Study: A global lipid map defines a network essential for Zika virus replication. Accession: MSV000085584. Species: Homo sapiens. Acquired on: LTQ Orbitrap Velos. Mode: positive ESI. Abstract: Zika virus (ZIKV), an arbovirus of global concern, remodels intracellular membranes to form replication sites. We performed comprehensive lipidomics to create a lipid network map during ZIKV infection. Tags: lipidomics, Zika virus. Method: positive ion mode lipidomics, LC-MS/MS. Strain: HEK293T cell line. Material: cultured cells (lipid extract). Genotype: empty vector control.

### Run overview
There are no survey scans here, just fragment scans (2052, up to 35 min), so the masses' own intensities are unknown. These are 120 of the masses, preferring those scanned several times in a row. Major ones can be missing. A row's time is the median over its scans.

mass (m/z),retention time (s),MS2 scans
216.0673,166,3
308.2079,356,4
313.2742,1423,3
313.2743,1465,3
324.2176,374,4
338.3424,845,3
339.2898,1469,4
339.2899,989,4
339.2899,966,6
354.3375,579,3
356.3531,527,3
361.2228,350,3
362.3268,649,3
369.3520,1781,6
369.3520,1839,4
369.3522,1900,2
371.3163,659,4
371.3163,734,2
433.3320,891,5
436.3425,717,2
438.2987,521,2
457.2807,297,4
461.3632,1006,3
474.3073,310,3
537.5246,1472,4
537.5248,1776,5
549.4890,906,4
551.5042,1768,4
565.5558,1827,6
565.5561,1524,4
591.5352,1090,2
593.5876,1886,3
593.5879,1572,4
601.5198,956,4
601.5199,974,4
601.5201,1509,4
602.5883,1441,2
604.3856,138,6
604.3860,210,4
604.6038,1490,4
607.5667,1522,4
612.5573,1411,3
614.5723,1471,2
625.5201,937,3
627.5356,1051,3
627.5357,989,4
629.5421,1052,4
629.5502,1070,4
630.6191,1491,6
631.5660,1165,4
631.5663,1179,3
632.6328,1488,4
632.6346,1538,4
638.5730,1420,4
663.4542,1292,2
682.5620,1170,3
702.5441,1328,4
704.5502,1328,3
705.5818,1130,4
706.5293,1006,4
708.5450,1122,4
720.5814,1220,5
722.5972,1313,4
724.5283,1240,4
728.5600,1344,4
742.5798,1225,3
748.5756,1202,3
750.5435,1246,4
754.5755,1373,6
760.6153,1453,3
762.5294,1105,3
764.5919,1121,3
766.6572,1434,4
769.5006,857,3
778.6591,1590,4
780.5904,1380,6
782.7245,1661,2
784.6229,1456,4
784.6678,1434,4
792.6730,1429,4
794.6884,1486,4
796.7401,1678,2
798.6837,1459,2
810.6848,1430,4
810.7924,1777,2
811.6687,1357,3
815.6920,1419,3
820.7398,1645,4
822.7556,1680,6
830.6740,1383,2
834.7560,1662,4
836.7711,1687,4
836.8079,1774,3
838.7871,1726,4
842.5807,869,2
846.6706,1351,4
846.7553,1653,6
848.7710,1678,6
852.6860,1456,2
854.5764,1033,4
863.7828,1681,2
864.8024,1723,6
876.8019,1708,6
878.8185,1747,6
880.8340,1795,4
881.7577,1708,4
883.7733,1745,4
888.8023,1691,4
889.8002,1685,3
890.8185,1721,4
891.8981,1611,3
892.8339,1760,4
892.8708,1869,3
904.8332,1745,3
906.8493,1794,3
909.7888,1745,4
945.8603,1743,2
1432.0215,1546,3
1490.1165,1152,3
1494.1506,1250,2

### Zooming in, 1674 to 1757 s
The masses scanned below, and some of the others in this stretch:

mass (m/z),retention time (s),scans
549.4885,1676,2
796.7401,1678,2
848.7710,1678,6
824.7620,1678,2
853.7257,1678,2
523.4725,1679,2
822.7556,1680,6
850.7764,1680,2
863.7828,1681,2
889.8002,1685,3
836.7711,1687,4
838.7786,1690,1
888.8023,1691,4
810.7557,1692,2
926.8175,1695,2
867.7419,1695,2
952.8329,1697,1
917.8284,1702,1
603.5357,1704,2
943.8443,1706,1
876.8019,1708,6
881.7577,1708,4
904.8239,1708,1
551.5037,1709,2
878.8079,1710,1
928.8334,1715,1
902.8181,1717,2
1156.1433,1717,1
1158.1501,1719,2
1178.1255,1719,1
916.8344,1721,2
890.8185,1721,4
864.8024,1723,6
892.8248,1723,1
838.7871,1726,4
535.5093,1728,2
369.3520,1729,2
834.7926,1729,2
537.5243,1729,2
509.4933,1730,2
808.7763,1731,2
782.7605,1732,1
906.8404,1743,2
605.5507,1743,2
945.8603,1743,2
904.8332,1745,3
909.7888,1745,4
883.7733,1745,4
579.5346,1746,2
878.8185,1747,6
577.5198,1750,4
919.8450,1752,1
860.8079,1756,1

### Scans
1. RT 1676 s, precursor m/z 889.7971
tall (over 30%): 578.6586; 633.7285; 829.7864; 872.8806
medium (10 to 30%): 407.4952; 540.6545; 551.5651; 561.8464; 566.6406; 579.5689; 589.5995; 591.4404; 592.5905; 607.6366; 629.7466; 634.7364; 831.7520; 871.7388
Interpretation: Tentative composition C55H105N2O6+. Another ion of the same compound would help confirm this.

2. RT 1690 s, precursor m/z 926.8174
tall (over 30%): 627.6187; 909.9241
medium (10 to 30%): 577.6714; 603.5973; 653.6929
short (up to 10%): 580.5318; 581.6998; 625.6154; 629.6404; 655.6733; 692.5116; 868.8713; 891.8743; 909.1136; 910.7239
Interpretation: Tentative composition C59H108NO6+.

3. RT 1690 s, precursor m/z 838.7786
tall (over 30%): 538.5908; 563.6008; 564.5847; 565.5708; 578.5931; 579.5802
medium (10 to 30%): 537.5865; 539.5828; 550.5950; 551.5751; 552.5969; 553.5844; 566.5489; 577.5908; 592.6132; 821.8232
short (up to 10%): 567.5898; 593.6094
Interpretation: Composition C52H102NO6+; not identified further. What was isolated is the M+2 isotope of that ion.

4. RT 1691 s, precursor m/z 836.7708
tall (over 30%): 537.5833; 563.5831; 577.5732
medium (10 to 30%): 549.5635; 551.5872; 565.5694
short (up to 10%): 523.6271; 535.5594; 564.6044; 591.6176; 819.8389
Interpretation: Composition C52H102NO6+; not identified further. A better scan would help confirm this.

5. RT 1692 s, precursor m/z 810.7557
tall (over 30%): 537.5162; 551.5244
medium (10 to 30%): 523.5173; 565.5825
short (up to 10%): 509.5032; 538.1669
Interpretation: Tentative composition C50H100NO6+.

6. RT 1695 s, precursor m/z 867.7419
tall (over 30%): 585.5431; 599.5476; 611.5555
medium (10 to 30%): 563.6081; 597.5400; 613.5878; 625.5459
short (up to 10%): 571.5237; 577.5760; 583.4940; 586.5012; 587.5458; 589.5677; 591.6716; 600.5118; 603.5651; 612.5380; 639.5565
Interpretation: Composition C54H100NaO6+; not identified further. A better scan would help confirm this.

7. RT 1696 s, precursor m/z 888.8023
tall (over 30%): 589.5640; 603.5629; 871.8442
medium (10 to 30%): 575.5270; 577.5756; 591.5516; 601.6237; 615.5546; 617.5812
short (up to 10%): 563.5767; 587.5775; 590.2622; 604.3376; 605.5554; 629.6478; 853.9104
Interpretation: Tentative composition C56H106NO6+.

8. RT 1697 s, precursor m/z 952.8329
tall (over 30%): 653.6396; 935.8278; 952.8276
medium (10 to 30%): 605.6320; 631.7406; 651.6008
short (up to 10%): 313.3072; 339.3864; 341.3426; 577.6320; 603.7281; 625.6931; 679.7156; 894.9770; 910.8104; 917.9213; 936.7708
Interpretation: Tentative composition C61H110NO6+.

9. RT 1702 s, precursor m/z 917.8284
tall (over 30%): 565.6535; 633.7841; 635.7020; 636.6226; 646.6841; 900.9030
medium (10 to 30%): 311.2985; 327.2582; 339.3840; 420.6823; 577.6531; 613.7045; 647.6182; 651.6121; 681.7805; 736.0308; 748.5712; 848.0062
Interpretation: Composition C57H109N2O6+; not identified further. Another ion of the same compound would help confirm this.

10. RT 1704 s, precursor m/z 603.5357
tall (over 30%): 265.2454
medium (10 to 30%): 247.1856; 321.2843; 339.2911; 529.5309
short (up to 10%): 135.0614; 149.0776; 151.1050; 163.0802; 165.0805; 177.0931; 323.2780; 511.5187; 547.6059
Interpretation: Tentative composition C39H71O4+. Some main peaks are unassigned, so the spectrum may be mixed.

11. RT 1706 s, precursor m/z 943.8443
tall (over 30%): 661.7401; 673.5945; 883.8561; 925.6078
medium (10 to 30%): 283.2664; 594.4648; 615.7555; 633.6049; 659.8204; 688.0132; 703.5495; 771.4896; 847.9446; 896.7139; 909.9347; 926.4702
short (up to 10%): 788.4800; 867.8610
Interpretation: Tentative composition C59H111N2O6+. Another ion of the same compound would help confirm this.

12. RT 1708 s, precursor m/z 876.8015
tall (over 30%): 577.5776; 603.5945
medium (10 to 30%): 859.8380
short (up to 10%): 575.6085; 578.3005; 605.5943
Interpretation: Tentative composition C55H106NO6+. A better scan would help confirm this.

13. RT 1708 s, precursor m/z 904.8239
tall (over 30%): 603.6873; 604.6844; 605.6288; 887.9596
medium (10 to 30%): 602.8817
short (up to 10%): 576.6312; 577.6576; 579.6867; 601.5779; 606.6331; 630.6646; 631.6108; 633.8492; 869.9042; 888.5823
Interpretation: Tentative composition C57H108NO6+. What was isolated is the M+2 isotope of that ion.

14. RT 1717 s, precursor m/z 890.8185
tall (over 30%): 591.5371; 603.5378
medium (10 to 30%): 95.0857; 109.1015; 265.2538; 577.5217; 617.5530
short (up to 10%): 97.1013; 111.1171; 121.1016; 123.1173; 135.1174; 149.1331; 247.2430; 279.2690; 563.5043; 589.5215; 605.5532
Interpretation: [M+NH4]+ of TG 53:2, C56H104O6 (rule-based lipid annotation). Only the total of carbons and double bonds is known.
Assigned peaks:
- 95.0857 = C7H11+
- 97.1013 = C7H13+
- 109.1015 = C8H13+
- 111.1171 = C8H15+
- 121.1016 = C9H13+
- 123.1173 = C9H15+
- 135.1174 = C10H15+
- 149.1331 = C11H17+
- 247.2430 = C18H31+
- 265.2538 = C18H33O+
- 563.5043 = C36H67O4+
- 577.5217 = C37H69O4+
- 589.5215 = C38H69O4+
- 591.5371 = C38H71O4+
- 603.5378 = C39H71O4+
- 605.5532 = C39H73O4+
- 617.5530 = C40H73O4+

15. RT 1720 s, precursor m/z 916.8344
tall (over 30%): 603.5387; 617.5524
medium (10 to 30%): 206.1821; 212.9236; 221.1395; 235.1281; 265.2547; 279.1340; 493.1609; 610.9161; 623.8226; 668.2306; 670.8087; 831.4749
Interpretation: [M+NH4]+ of TG 55:3, C58H106O6 (rule-based lipid annotation). Sum composition; the individual chains are not resolved.
Assigned peaks:
- 603.5387 = C39H71O4+
- 617.5524 = C40H73O4+

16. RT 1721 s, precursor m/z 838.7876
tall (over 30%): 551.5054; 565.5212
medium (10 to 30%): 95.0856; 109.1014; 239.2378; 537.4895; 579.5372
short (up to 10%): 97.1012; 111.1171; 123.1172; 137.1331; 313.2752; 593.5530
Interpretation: triacylglycerol; TG 49:0; C52H100O6; [M+NH4]+. Sum composition; the individual chains are not resolved.
Assigned peaks:
- 95.0856 = C7H11+
- 97.1012 = C7H13+
- 109.1014 = C8H13+
- 123.1172 = C9H15+
- 239.2378 = C16H31O+
- 537.4895 = C34H65O4+
- 551.5054 = C35H67O4+
- 565.5212 = C36H69O4+
- 579.5372 = C37H71O4+
- 593.5530 = C38H73O4+

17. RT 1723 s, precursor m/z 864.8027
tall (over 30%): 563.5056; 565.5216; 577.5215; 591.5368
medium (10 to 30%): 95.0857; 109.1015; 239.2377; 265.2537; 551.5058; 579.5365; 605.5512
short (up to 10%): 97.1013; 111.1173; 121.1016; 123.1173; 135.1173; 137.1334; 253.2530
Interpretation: [M+NH4]+ of TG 51:1, C54H102O6 (rule-based lipid annotation). Only the total of carbons and double bonds is known.
Assigned peaks:
- 95.0857 = C7H11+
- 97.1013 = C7H13+
- 109.1015 = C8H13+
- 111.1173 = C8H15+
- 121.1016 = C9H13+
- 123.1173 = C9H15+
- 135.1173 = C10H15+
- 137.1334 = C10H17+
- 239.2377 = C16H31O+
- 265.2537 = C18H33O+
- 551.5058 = C35H67O4+
- 563.5056 = C36H67O4+
- 565.5216 = C36H69O4+
- 577.5215 = C37H69O4+
- 579.5365 = C37H71O4+
- 591.5368 = C38H71O4+
- 605.5512 = C39H73O4+

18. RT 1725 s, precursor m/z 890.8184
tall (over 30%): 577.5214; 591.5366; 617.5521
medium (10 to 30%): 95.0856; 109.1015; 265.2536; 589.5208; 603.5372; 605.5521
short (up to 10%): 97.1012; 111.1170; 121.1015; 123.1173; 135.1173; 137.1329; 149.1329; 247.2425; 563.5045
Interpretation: [M+NH4]+ of TG 53:2, C56H104O6 (rule-based lipid annotation).
Assigned peaks:
- 95.0856 = C7H11+
- 97.1012 = C7H13+
- 109.1015 = C8H13+
- 111.1170 = C8H15+
- 121.1015 = C9H13+
- 123.1173 = C9H15+
- 135.1173 = C10H15+
- 137.1329 = C10H17+
- 149.1329 = C11H17+
- 247.2425 = C18H31+
- 265.2536 = C18H33O+
- 563.5045 = C36H67O4+
- 577.5214 = C37H69O4+
- 589.5208 = C38H69O4+
- 591.5366 = C38H71O4+
- 603.5372 = C39H71O4+
- 605.5521 = C39H73O4+
- 617.5521 = C40H73O4+

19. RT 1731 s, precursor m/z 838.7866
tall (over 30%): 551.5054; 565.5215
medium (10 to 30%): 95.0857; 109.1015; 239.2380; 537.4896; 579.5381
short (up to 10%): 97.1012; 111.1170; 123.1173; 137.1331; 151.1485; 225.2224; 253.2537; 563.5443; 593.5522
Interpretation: [M+NH4]+ of TG 49:0, C52H100O6 (rule-based lipid annotation). Sum composition; the individual chains are not resolved.
Assigned peaks:
- 95.0857 = C7H11+
- 97.1012 = C7H13+
- 109.1015 = C8H13+
- 123.1173 = C9H15+
- 137.1331 = C10H17+
- 239.2380 = C16H31O+
- 537.4896 = C34H65O4+
- 551.5054 = C35H67O4+
- 565.5215 = C36H69O4+
- 579.5381 = C37H71O4+
- 593.5522 = C38H73O4+

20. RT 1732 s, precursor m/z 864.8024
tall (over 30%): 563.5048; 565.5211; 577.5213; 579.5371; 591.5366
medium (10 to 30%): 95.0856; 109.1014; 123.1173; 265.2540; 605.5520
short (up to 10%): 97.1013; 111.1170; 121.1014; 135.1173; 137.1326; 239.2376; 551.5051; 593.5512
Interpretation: Lipid: TG 51:1 (C54H102O6, [M+NH4]+).
Assigned peaks:
- 95.0856 = C7H11+
- 97.1013 = C7H13+
- 109.1014 = C8H13+
- 111.1170 = C8H15+
- 121.1014 = C9H13+
- 123.1173 = C9H15+
- 135.1173 = C10H15+
- 137.1326 = C10H17+
- 239.2376 = C16H31O+
- 265.2540 = C18H33O+
- 551.5051 = C35H67O4+
- 563.5048 = C36H67O4+
- 565.5211 = C36H69O4+
- 577.5213 = C37H69O4+
- 579.5371 = C37H71O4+
- 591.5366 = C38H71O4+
- 593.5512 = C38H73O4+
- 605.5520 = C39H73O4+

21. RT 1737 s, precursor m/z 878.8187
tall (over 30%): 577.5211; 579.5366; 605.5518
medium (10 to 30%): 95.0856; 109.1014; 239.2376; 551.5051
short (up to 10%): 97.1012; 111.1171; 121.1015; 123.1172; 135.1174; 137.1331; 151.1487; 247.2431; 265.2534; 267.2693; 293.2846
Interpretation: triacylglycerol; TG 52:1; C55H104O6; [M+NH4]+. Only the total of carbons and double bonds is known.
Assigned peaks:
- 95.0856 = C7H11+
- 97.1012 = C7H13+
- 109.1014 = C8H13+
- 111.1171 = C8H15+
- 123.1172 = C9H15+
- 137.1331 = C10H17+
- 239.2376 = C16H31O+
- 265.2534 = C18H33O+
- 267.2693 = C18H35O+
- 551.5051 = C35H67O4+
- 577.5211 = C37H69O4+
- 579.5366 = C37H71O4+
- 605.5518 = C39H73O4+

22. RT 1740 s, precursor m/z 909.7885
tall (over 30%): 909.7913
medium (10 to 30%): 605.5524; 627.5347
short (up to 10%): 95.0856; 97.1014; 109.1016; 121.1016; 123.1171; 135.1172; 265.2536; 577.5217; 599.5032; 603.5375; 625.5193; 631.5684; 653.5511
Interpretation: Ion C57H106NaO6+, likely [M+Na]+ of C57H106O6; structure open. Likely class: Glycerolipids.
Assigned peaks:
- 95.0856 = C7H11+
- 97.1014 = C7H13+
- 109.1016 = C8H13+
- 123.1171 = C9H15+
- 135.1172 = C10H15+
- 265.2536 = C18H33O+
- 577.5217 = C37H69O4+
- 603.5375 = C39H71O4+
- 605.5524 = C39H73O4+
- 625.5193 = C39H70NaO4+
- 631.5684 = C41H75O4+
- 653.5511 = C41H74NaO4+
- 909.7913 = C57H106NaO6+ (precursor)

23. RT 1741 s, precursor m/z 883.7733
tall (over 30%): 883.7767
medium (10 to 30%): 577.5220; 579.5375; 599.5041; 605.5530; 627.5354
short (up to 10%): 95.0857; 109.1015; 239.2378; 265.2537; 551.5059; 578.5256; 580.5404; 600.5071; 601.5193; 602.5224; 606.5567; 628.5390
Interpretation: Comes out with scan 21, and the two masses fit one molecule, C55H104O6, as [M+NH4]+ there and [M+Na]+ here. That would make the ion C55H104NaO6+.
Assigned peaks:
- 95.0857 = C7H11+
- 109.1015 = C8H13+
- 239.2378 = C16H31O+
- 265.2537 = C18H33O+
- 551.5059 = C35H67O4+
- 577.5220 = C37H69O4+
- 579.5375 = C37H71O4+
- 599.5041 = C37H68NaO4+
- 605.5530 = C39H73O4+
- 627.5354 = C39H72NaO4+
- 883.7767 = C55H104NaO6+ (precursor)

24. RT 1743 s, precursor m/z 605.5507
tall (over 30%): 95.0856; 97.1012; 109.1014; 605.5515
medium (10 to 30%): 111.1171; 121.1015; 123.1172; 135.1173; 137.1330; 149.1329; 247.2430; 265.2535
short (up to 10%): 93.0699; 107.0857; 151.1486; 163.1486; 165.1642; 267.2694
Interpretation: Composition C39H73O4+; not identified further. Likely class: Glycerolipids.
Assigned peaks:
- 93.0699 = C7H9+
- 95.0856 = C7H11+
- 97.1012 = C7H13+
- 107.0857 = C8H11+
- 109.1014 = C8H13+
- 111.1171 = C8H15+
- 121.1015 = C9H13+
- 123.1172 = C9H15+
- 135.1173 = C10H15+
- 137.1330 = C10H17+
- 149.1329 = C11H17+
- 151.1486 = C11H19+
- 163.1486 = C12H19+
- 165.1642 = C12H21+
- 247.2430 = C18H31+
- 265.2535 = C18H33O+
- 267.2694 = C18H35O+
- 605.5515 = C39H73O4+ (precursor)

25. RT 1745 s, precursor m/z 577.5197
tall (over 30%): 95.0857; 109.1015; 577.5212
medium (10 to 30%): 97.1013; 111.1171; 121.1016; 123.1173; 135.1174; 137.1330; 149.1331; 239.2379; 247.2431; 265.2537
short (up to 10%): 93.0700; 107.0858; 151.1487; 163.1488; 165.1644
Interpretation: Composition C37H69O4+; not identified further. Likely class: Glycerolipids.
Assigned peaks:
- 93.0700 = C7H9+
- 95.0857 = C7H11+
- 97.1013 = C7H13+
- 107.0858 = C8H11+
- 109.1015 = C8H13+
- 111.1171 = C8H15+
- 121.1016 = C9H13+
- 123.1173 = C9H15+
- 135.1174 = C10H15+
- 137.1330 = C10H17+
- 149.1331 = C11H17+
- 151.1487 = C11H19+
- 163.1488 = C12H19+
- 165.1644 = C12H21+
- 239.2379 = C16H31O+
- 247.2431 = C18H31+
- 265.2537 = C18H33O+
- 577.5212 = C37H69O4+ (precursor)

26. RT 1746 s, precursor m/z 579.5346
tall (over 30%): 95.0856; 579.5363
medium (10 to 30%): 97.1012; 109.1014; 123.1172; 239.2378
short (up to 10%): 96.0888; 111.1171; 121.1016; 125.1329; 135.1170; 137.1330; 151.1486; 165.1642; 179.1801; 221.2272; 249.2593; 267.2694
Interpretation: Composition C37H71O4+; not identified further. Likely class: Glycerolipids.
Assigned peaks:
- 95.0856 = C7H11+
- 97.1012 = C7H13+
- 109.1014 = C8H13+
- 111.1171 = C8H15+
- 123.1172 = C9H15+
- 125.1329 = C9H17+
- 137.1330 = C10H17+
- 151.1486 = C11H19+
- 165.1642 = C12H21+
- 221.2272 = C16H29+
- 239.2378 = C16H31O+
- 249.2593 = C18H33+
- 267.2694 = C18H35O+
- 579.5363 = C37H71O4+ (precursor)

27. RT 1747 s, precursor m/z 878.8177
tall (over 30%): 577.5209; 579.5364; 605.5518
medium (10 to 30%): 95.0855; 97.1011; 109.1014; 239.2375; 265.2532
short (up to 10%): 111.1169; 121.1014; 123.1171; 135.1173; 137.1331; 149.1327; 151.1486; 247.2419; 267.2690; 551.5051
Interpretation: Lipid: TG 52:1 (C55H104O6, [M+NH4]+).
Assigned peaks:
- 95.0855 = C7H11+
- 97.1011 = C7H13+
- 109.1014 = C8H13+
- 111.1169 = C8H15+
- 121.1014 = C9H13+
- 123.1171 = C9H15+
- 135.1173 = C10H15+
- 137.1331 = C10H17+
- 239.2375 = C16H31O+
- 247.2419 = C18H31+
- 265.2532 = C18H33O+
- 267.2690 = C18H35O+
- 551.5051 = C35H67O4+
- 577.5209 = C37H69O4+
- 579.5364 = C37H71O4+
- 605.5518 = C39H73O4+

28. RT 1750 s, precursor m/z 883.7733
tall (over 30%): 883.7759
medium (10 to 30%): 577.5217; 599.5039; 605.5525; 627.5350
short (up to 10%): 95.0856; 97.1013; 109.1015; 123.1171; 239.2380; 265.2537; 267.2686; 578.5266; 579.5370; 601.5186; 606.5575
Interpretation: This mass peaks at the same time as that of scan 21, and together they fit one molecule, C55H104O6, as [M+NH4]+ there and [M+Na]+ here. The ion is then C55H104NaO6+.
Assigned peaks:
- 95.0856 = C7H11+
- 97.1013 = C7H13+
- 109.1015 = C8H13+
- 123.1171 = C9H15+
- 239.2380 = C16H31O+
- 265.2537 = C18H33O+
- 267.2686 = C18H35O+
- 577.5217 = C37H69O4+
- 579.5370 = C37H71O4+
- 599.5039 = C37H68NaO4+
- 605.5525 = C39H73O4+
- 627.5350 = C39H72NaO4+
- 883.7759 = C55H104NaO6+ (precursor)

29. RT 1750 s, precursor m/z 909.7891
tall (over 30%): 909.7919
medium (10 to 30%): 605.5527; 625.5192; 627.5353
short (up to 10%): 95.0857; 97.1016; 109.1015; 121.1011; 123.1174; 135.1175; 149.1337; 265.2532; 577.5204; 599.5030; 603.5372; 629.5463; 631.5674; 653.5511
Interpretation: Ion C57H106NaO6+, likely [M+Na]+ of C57H106O6; structure open. Likely class: Glycerolipids.
Assigned peaks:
- 95.0857 = C7H11+
- 97.1016 = C7H13+
- 109.1015 = C8H13+
- 121.1011 = C9H13+
- 123.1174 = C9H15+
- 135.1175 = C10H15+
- 265.2532 = C18H33O+
- 603.5372 = C39H71O4+
- 605.5527 = C39H73O4+
- 625.5192 = C39H70NaO4+
- 653.5511 = C41H74NaO4+
- 909.7919 = C57H106NaO6+ (precursor)

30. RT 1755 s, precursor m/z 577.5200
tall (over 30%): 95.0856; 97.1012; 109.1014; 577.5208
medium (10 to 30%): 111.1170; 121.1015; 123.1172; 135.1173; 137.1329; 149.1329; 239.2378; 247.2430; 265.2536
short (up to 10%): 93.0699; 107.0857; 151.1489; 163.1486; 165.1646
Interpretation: Composition C37H69O4+; not identified further. Likely class: Glycerolipids.
Assigned peaks:
- 93.0699 = C7H9+
- 95.0856 = C7H11+
- 97.1012 = C7H13+
- 107.0857 = C8H11+
- 109.1014 = C8H13+
- 111.1170 = C8H15+
- 121.1015 = C9H13+
- 123.1172 = C9H15+
- 135.1173 = C10H15+
- 137.1329 = C10H17+
- 149.1329 = C11H17+
- 151.1489 = C11H19+
- 163.1486 = C12H19+
- 165.1646 = C12H21+
- 239.2378 = C16H31O+
- 247.2430 = C18H31+
- 265.2536 = C18H33O+
- 577.5208 = C37H69O4+ (precursor)

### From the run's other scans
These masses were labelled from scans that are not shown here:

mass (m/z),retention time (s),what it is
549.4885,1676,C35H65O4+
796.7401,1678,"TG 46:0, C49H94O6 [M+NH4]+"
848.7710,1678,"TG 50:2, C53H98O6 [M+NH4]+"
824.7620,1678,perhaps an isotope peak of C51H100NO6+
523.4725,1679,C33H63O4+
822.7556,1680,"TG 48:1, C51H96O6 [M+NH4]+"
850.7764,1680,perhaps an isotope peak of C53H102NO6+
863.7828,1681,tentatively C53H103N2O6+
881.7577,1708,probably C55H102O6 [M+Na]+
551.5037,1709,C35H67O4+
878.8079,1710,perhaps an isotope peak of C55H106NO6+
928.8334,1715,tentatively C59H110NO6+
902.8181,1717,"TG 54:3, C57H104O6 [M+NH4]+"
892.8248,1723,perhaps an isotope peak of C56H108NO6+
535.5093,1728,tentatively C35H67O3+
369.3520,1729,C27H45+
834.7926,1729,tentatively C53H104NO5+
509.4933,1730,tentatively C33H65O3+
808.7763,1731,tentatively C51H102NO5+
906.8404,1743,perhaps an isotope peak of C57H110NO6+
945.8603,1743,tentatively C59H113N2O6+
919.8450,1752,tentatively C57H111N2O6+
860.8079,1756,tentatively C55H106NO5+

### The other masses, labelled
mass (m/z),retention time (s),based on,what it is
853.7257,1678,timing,probably [M+Na]+ of the molecule that gives 848.7710 (TG 50:2)
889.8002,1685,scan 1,tentatively C55H105N2O6+
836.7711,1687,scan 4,probably C52H102NO6+
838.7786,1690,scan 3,perhaps an isotope peak of C52H102NO6+
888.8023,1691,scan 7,tentatively C56H106NO6+
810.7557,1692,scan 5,tentatively C50H100NO6+
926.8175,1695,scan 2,tentatively C59H108NO6+
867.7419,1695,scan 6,probably C54H100NaO6+
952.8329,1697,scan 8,tentatively C61H110NO6+
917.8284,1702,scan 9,probably C57H109N2O6+
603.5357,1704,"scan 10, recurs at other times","tentatively C39H71O4+ (the spectrum may be mixed) (perhaps background, or a peak's tail)"
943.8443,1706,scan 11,tentatively C59H111N2O6+
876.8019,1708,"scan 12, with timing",probably [M+NH4]+ of the molecule that gives 881.7577 (C55H102O6)
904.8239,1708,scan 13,perhaps an isotope peak of C57H108NO6+
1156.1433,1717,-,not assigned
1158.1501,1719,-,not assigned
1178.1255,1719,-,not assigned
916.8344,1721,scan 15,"TG 55:3, C58H106O6 [M+NH4]+"
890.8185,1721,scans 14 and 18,"TG 53:2, C56H104O6 [M+NH4]+"
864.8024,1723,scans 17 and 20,"TG 51:1, C54H102O6 [M+NH4]+"
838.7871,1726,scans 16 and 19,"TG 49:0, C52H100O6 [M+NH4]+"
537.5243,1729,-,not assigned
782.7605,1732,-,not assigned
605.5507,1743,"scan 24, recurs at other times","C39H73O4+ (perhaps background, or a peak's tail)"
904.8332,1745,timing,probably [M+NH4]+ of the molecule that gives 909.7888 (C57H106O6)
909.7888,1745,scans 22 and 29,probably C57H106O6 [M+Na]+
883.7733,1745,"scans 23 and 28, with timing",probably [M+Na]+ of the molecule that gives 878.8185 (TG 52:1)
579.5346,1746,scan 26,C37H71O4+
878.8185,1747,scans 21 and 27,"TG 52:1, C55H104O6 [M+NH4]+"
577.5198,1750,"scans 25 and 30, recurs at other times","C37H69O4+ (perhaps background, or a peak's tail)"

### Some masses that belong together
- At 1678 s, 2 masses probably come from one molecule, TG 50:2 (C53H98O6): 848.7710 [M+NH4]+ and 853.7257 [M+Na]+.
- At 1708 s, 2 masses probably come from one molecule, C55H102O6: 881.7577 [M+Na]+ and 876.8019 [M+NH4]+.
- At 1745 s, 2 masses probably come from one molecule, C57H106O6: 909.7888 [M+Na]+ and 904.8332 [M+NH4]+.
- At 1747 s, 2 masses probably come from one molecule, TG 52:1 (C55H104O6): 878.8185 [M+NH4]+ and 883.7733 [M+Na]+.